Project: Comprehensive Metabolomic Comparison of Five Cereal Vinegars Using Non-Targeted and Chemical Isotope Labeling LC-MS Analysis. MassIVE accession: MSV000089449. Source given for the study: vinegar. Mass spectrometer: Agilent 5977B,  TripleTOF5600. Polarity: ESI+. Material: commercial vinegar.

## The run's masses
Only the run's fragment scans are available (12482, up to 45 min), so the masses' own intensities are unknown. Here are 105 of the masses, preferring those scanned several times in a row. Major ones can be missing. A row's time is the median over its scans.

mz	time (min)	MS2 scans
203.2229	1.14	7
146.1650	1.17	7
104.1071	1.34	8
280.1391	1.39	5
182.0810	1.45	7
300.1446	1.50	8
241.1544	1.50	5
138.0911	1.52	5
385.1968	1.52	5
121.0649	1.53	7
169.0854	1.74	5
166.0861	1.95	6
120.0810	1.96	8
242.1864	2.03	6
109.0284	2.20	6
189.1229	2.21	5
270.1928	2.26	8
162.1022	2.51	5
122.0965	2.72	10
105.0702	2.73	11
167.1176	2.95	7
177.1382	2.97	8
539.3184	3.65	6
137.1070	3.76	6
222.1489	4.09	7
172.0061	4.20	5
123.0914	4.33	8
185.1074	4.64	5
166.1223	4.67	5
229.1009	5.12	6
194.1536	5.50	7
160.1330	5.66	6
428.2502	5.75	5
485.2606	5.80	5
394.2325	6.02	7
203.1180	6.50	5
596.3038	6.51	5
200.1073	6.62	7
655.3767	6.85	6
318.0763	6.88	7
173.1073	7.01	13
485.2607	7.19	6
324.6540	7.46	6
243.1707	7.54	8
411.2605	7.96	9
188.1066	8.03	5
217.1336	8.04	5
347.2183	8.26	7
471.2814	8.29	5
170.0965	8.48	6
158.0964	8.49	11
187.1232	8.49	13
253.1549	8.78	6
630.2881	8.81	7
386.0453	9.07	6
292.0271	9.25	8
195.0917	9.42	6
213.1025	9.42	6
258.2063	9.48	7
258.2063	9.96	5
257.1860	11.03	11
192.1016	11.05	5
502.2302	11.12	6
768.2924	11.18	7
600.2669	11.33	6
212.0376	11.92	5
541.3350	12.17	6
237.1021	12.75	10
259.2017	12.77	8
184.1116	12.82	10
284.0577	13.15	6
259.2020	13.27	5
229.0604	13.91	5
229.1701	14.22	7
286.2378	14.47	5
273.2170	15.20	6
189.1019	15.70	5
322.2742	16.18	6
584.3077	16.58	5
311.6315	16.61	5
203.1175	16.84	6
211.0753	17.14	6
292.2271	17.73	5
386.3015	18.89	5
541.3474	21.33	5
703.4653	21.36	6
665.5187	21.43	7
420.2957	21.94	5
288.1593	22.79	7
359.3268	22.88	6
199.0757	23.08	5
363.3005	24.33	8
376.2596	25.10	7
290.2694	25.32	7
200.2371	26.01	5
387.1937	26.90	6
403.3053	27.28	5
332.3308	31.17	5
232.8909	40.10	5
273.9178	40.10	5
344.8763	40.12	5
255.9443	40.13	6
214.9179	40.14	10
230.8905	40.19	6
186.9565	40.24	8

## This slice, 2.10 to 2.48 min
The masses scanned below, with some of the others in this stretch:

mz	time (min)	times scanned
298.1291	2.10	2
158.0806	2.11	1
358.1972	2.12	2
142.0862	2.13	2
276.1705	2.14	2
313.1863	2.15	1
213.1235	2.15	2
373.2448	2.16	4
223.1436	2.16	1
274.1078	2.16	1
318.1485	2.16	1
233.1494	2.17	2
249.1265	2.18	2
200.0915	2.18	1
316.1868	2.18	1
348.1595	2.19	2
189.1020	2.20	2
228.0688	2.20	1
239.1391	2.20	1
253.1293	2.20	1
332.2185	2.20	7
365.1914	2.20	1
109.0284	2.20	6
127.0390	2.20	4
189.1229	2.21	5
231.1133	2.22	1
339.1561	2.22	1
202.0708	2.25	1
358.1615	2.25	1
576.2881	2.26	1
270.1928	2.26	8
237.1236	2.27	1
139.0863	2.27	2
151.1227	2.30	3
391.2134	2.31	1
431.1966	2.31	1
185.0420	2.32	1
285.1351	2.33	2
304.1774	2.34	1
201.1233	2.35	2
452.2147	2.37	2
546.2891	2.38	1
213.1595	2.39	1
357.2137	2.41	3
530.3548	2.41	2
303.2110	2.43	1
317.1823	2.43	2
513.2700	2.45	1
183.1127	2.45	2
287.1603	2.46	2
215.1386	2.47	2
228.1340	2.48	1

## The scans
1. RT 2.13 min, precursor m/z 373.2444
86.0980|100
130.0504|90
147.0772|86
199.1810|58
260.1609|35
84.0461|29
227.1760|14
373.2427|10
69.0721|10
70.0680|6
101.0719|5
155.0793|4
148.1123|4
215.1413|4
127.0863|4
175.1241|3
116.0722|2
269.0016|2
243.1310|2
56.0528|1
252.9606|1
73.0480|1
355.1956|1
Ion formula C17H33N4O5+; adduct and structure open. Estimated probability 1.00. Likely class: Polypeptides.
Assigned peaks: 101.0719 C4H9N2O+; 130.0504 C5H8NO3+; 147.0772 C5H11N2O3+; 148.1123 C10H14N+; 199.1810 C11H23N2O+; 227.1760 C12H23N2O2+; 260.1609 C11H22N3O4+; 373.2427 precursor

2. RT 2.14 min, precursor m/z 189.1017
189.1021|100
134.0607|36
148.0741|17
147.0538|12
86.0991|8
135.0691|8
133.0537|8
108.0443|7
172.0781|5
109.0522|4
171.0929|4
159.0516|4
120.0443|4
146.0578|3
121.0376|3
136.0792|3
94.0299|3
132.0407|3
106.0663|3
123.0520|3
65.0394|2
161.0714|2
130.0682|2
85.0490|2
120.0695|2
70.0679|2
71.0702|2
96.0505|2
Ion formula C11H13N2O+; adduct and structure open. Estimated probability 0.99.
Assigned peaks: 65.0394 C5H5+; 94.0299 C5H4NO+ (loss of C6H9N); 106.0663 C7H8N+ (loss of C4H5NO); 108.0443 C6H6NO+ (loss of C5H7N); 109.0522 C6H7NO+•; 120.0443 C7H6NO+ (loss of C4H7N); 133.0537 C8H7NO+•; 134.0607 C8H8NO+ (loss of C3H5N); 135.0691 C8H9NO+•; 161.0714 C9H9N2O+ (loss of C2H4); 171.0929 C11H11N2+ (loss of H2O); 189.1021 precursor

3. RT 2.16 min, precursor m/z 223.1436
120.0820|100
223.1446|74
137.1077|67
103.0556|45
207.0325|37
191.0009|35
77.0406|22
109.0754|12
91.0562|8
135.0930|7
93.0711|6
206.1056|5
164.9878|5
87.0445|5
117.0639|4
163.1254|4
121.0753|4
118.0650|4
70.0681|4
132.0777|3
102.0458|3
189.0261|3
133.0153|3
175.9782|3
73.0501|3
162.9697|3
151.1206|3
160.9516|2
Tentative composition C12H19N2O2+. Estimated probability 0.81.
Assigned peaks: 87.0445 C4H7O2+; 93.0711 C7H9+; 103.0556 C8H7+; 109.0754 C6H9N2+; 120.0820 C8H10N+; 135.0930 C8H11N2+ (loss of C4H8O2); 137.1077 C8H13N2+ (loss of C4H6O2); 223.1446 precursor

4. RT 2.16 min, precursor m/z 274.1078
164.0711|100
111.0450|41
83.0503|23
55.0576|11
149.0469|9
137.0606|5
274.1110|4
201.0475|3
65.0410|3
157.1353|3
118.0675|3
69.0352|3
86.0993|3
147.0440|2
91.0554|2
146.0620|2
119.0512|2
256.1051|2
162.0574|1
Tentative composition C15H16NO4+. Estimated probability 0.75.
Assigned peaks: 83.0503 C5H7O+; 111.0450 C6H7O2+; 137.0606 C8H9O2+; 164.0711 C9H10NO2+; 274.1110 precursor

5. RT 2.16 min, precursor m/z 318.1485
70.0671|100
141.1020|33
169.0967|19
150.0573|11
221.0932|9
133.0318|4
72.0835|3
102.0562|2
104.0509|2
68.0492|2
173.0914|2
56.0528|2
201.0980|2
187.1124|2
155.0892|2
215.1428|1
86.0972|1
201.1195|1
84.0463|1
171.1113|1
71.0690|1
Ion C13H24N3O4S+, likely [M+H]+ of C13H23N3O4S; structure open. Some main peaks are unassigned, so the spectrum may be mixed.

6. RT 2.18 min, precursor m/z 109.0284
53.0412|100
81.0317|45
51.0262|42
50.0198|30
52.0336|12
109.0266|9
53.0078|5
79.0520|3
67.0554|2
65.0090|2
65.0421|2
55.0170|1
Ion C6H5O2+, likely [M+H]+ of C6H4O2; structure open. Some main peaks are unassigned, so the spectrum may be mixed.

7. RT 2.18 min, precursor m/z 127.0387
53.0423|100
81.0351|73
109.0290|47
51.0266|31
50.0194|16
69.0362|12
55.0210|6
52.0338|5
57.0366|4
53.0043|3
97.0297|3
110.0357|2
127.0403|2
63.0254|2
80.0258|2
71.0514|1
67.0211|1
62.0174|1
Ion formula C6H7O3+; adduct and structure open. This ion alone may not settle the call. Some main peaks are unassigned, so the spectrum may be mixed.

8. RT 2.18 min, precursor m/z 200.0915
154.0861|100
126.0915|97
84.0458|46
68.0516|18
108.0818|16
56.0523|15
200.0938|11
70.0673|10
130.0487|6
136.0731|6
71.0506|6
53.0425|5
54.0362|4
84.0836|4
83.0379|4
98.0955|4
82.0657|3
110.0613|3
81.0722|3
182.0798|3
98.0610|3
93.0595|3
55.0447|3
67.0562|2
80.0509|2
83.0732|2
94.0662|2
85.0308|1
Losses from the precursor: CH2O2 to 154.0861, C2H2O3 to 126.0915. Fragments with one fitting formula: 108.0818 C7H10N+.

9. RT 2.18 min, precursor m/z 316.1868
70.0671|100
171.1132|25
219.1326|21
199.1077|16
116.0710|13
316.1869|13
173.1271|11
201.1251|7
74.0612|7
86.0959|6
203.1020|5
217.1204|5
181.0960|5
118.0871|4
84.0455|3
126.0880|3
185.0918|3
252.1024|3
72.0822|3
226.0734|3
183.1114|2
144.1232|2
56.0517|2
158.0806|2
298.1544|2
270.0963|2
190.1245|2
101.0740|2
Ion C14H26N3O5+, likely [M+H]+ of C14H25N3O5; structure open. Some main peaks are unassigned, so the spectrum may be mixed.

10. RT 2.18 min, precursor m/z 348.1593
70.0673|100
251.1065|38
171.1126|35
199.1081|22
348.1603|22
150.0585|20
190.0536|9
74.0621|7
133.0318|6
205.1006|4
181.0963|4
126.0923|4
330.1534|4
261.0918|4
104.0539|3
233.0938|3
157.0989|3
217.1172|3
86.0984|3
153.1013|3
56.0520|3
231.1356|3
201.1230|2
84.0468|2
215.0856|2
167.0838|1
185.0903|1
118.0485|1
Ion formula C14H26N3O5S+; adduct and structure open. Estimated probability 0.98.
Assigned peaks: 126.0923 C7H12NO+; 133.0318 C5H9O2S+; 150.0585 C5H12NO2S+; 171.1126 C8H15N2O2+; 190.0536 C7H12NO3S+; 199.1081 C9H15N2O3+; 205.1006 C8H17N2O2S+; 251.1065 C9H19N2O4S+ (loss of C5H7NO); 348.1603 precursor

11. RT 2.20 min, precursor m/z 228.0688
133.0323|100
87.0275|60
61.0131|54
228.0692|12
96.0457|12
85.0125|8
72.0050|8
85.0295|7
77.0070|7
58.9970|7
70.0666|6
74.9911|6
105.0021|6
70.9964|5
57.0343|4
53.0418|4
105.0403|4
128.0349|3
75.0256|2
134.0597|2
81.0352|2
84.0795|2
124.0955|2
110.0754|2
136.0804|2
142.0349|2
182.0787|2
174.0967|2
Tentative composition C10H14NO3S+. Estimated probability 0.59.
Assigned peaks: 57.0343 C3H5O+; 74.9911 C2H3OS+; 85.0295 C4H5O2+; 87.0275 C4H7S+; 96.0457 C5H6NO+; 133.0323 C5H9O2S+ (loss of C5H5NO); 228.0692 precursor
Possible structures for C10H14NO3S [M]+ (probability): CSCCC(C(=O)O)[n+]1cccc(O)c1 (in silico), p=10%; none of these, p=90%

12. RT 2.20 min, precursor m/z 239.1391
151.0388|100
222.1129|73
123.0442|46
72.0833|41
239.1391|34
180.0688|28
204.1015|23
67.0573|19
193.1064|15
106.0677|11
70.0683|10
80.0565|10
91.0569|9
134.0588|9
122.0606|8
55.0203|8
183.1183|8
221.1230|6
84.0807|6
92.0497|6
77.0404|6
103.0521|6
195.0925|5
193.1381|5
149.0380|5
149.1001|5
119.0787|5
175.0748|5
Ion C12H19N2O3+, likely [M+H]+ of C12H18N2O3; structure open. Estimated probability 0.95.
Assigned peaks: 84.0807 C5H10N+; 92.0497 C6H6N+; 122.0606 C7H8NO+; 123.0442 C7H7O2+; 151.0388 C8H7O3+ (loss of C4H12N2); 175.0748 C11H11O2+; 204.1015 C12H14NO2+ (loss of H2O + NH3); 222.1129 C12H16NO3+ (loss of NH3); 239.1391 precursor

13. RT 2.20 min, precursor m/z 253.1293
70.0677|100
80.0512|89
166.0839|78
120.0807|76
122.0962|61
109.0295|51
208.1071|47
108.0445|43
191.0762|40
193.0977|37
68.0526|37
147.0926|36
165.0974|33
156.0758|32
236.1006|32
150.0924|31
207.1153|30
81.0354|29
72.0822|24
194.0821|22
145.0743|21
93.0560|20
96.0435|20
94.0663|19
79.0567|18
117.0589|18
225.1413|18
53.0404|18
Fragments with one fitting formula: 150.0924 C9H12NO+, 122.0962 C8H12N+, 120.0807 C8H10N+, 94.0663 C6H8N+. Possible markers: 120.0807 (phenylalanine immonium).

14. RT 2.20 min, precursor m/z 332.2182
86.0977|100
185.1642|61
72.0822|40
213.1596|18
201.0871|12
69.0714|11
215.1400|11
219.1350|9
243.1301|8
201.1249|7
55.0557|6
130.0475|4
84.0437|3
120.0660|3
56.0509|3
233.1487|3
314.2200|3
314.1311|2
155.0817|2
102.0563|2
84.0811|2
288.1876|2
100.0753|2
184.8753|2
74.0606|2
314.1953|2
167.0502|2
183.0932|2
Ion C15H30N3O5+, likely [M+H]+ of C15H29N3O5; structure open. Estimated probability 0.96.
Assigned peaks: 86.0977 C5H12N+; 185.1642 C10H21N2O+; 201.0871 C8H13N2O4+; 201.1249 C9H17N2O3+; 213.1596 C11H21N2O2+; 215.1400 C10H19N2O3+; 219.1350 C9H19N2O4+
Possible structures for C15H29N3O5 [M+H]+ (probability): Leu-Val-Thr, CC(C)CC(N)C(=O)NC(C(=O)NC(C(=O)O)C(C)O)C(C)C, p=9%; Val-Leu-Thr, CC(C)CC(NC(=O)C(N)C(C)C)C(=O)NC(C(=O)O)C(C)O, p=5%; Ile-Val-Thr, CCC(C)C(N)C(=O)NC(C(=O)NC(C(=O)O)C(C)O)C(C)C, p=4%; none of these, p=82%

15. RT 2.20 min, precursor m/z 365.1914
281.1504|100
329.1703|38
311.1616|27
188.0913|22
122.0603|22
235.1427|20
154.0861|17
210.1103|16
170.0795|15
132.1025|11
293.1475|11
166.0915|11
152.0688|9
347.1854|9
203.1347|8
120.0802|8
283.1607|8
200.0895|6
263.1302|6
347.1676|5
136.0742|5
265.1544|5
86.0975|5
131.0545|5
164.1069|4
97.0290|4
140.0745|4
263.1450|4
Ion C15H29N2O8+, likely [M+H]+ of C15H28N2O8; structure open. Estimated probability 0.95. Likely class: Carboxylic acids and derivatives.
Assigned peaks: 86.0975 C5H12N+; 97.0290 C5H5O2+; 120.0802 C8H10N+; 122.0603 C7H8NO+; 132.1025 C6H14NO2+; 154.0861 C8H12NO2+; 164.1069 C10H14NO+; 188.0913 C8H14NO4+; 265.1544 C14H21N2O3+; 281.1504 C14H21N2O4+; 311.1616 C15H23N2O5+ (loss of 3 H2O); 329.1703 C15H25N2O6+ (loss of 2 H2O)

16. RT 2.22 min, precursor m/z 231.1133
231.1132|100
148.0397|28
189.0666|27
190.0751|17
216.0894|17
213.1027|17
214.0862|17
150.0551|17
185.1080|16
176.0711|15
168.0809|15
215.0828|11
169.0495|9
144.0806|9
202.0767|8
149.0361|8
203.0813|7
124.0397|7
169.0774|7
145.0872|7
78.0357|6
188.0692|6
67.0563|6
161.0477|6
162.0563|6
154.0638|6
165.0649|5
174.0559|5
Ion formula C13H15N2O2+; adduct and structure open. Estimated probability 1.00.
Assigned peaks: 124.0397 C6H6NO2+; 144.0806 C10H10N+ (loss of C3H5NO2); 148.0397 C8H6NO2+ (loss of C5H9N); 149.0361 C7H5N2O2+ (loss of C6H10); 150.0551 C8H8NO2+ (loss of C5H7N); 161.0477 C9H7NO2+•; 162.0563 C9H8NO2+ (loss of C4H7N); 168.0809 C12H10N+ (loss of CH5NO2); 169.0774 C11H9N2+ (loss of C2H6O2); 174.0559 C10H8NO2+ (loss of C3H7N); 176.0711 C10H10NO2+ (loss of C3H5N); 185.1080 C12H13N2+ (loss of CH2O2); 189.0666 C10H9N2O2+ (loss of C3H6); 190.0751 C10H10N2O2+•; 203.0813 C11H11N2O2+ (loss of C2H4); 213.1027 C13H13N2O+ (loss of H2O); 214.0862 C13H12NO2+ (loss of NH3); 215.0828 C12H11N2O2+ (loss of CH4); 216.0894 C12H12N2O2+•; 231.1132 precursor

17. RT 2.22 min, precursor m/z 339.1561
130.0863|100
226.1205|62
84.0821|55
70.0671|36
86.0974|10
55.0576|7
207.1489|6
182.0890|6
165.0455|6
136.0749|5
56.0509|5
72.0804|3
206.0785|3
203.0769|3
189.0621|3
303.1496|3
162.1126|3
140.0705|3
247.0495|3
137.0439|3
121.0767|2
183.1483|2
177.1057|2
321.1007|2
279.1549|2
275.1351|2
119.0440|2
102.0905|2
Fragments with one fitting formula: 86.0974 C5H12N+, 84.0821 C5H10N+. Possible markers: 84.0821 (lysine or pipecolate immonium).

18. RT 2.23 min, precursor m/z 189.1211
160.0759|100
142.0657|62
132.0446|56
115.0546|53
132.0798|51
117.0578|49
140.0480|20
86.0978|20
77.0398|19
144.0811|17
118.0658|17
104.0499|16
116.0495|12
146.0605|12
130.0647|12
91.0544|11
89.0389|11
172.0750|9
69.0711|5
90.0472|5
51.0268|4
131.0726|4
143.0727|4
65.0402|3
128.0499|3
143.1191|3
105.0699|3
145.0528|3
No confident match or formula.

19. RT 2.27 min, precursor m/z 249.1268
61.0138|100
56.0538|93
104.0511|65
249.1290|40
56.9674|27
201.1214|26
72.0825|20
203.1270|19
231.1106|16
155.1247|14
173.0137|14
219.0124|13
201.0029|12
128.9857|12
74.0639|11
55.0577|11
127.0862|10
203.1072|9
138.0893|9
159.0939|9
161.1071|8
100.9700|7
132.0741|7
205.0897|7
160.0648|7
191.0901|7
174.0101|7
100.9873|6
Ion formula C10H21N2O3S+; adduct and structure open. A better scan would help confirm this. Some main peaks are unassigned, so the spectrum may be mixed.

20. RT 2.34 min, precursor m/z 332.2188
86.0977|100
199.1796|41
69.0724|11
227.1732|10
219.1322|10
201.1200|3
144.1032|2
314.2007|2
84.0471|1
Ion C15H30N3O5+, likely [M+H]+ of C15H29N3O5; structure open. Estimated probability 0.99.
Assigned peaks: 86.0977 C5H12N+; 199.1796 C11H23N2O+

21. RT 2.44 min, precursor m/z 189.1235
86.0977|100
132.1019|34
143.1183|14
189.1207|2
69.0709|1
Ion C8H17N2O3+, likely [M+H]+ of C8H16N2O3; structure open. Estimated probability 0.98.
Assigned peaks: 86.0977 C5H12N+; 132.1019 C6H14NO2+ (loss of C2H3NO); 143.1183 C7H15N2O+ (loss of CH2O2)
Possible structures for C8H16N2O3 [M+H]+ (probability): Gly-Ile, CCC(C)C(NC(=O)CN)C(=O)O, p=16%; Gly-Leu, CC(C)CC(NC(=O)CN)C(=O)O, p=12%; none of these, p=72%

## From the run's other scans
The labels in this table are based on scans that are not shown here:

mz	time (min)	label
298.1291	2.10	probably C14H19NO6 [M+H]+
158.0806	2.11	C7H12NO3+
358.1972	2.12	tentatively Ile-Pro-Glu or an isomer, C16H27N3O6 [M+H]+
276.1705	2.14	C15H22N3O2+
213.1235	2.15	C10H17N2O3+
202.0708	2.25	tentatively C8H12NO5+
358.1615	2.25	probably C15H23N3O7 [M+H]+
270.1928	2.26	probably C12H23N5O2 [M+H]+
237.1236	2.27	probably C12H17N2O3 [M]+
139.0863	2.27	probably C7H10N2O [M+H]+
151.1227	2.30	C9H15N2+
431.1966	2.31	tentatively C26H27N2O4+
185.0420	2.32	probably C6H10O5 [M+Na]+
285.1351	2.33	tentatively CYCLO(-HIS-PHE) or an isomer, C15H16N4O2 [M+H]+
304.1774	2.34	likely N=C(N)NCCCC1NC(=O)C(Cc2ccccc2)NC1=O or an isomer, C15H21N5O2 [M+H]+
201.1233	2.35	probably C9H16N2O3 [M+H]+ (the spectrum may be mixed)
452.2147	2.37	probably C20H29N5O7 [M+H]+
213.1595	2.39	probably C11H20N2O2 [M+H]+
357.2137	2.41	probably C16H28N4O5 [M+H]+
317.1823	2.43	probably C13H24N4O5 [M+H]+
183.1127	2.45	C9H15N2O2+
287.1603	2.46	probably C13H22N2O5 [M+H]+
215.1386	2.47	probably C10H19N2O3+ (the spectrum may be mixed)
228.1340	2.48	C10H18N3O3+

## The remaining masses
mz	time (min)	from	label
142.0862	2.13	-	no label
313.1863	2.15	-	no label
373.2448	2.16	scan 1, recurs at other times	C17H33N4O5+ (perhaps background, or a peak's tail)
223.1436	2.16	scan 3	tentatively C12H19N2O2+
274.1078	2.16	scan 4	tentatively C15H16NO4+
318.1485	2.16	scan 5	probably C13H23N3O4S [M+H]+ (the spectrum may be mixed)
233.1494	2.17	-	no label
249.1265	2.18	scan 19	probably C10H21N2O3S+ (the spectrum may be mixed)
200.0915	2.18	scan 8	no label
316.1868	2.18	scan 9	probably C14H25N3O5 [M+H]+ (the spectrum may be mixed)
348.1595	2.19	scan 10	C14H26N3O5S+
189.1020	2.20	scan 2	C11H13N2O+
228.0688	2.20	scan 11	tentatively C10H14NO3S+
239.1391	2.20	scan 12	probably C12H18N2O3 [M+H]+
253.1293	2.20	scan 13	no label
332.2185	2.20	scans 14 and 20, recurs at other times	probably C15H29N3O5 [M+H]+ (perhaps background, or a peak's tail)
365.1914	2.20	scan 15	probably C15H28N2O8 [M+H]+
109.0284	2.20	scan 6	probably C6H4O2 [M+H]+ (the spectrum may be mixed)
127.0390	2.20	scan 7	probably C6H7O3+ (the spectrum may be mixed)
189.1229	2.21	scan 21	probably C8H16N2O3 [M+H]+
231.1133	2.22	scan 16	C13H15N2O2+
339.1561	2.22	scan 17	no label
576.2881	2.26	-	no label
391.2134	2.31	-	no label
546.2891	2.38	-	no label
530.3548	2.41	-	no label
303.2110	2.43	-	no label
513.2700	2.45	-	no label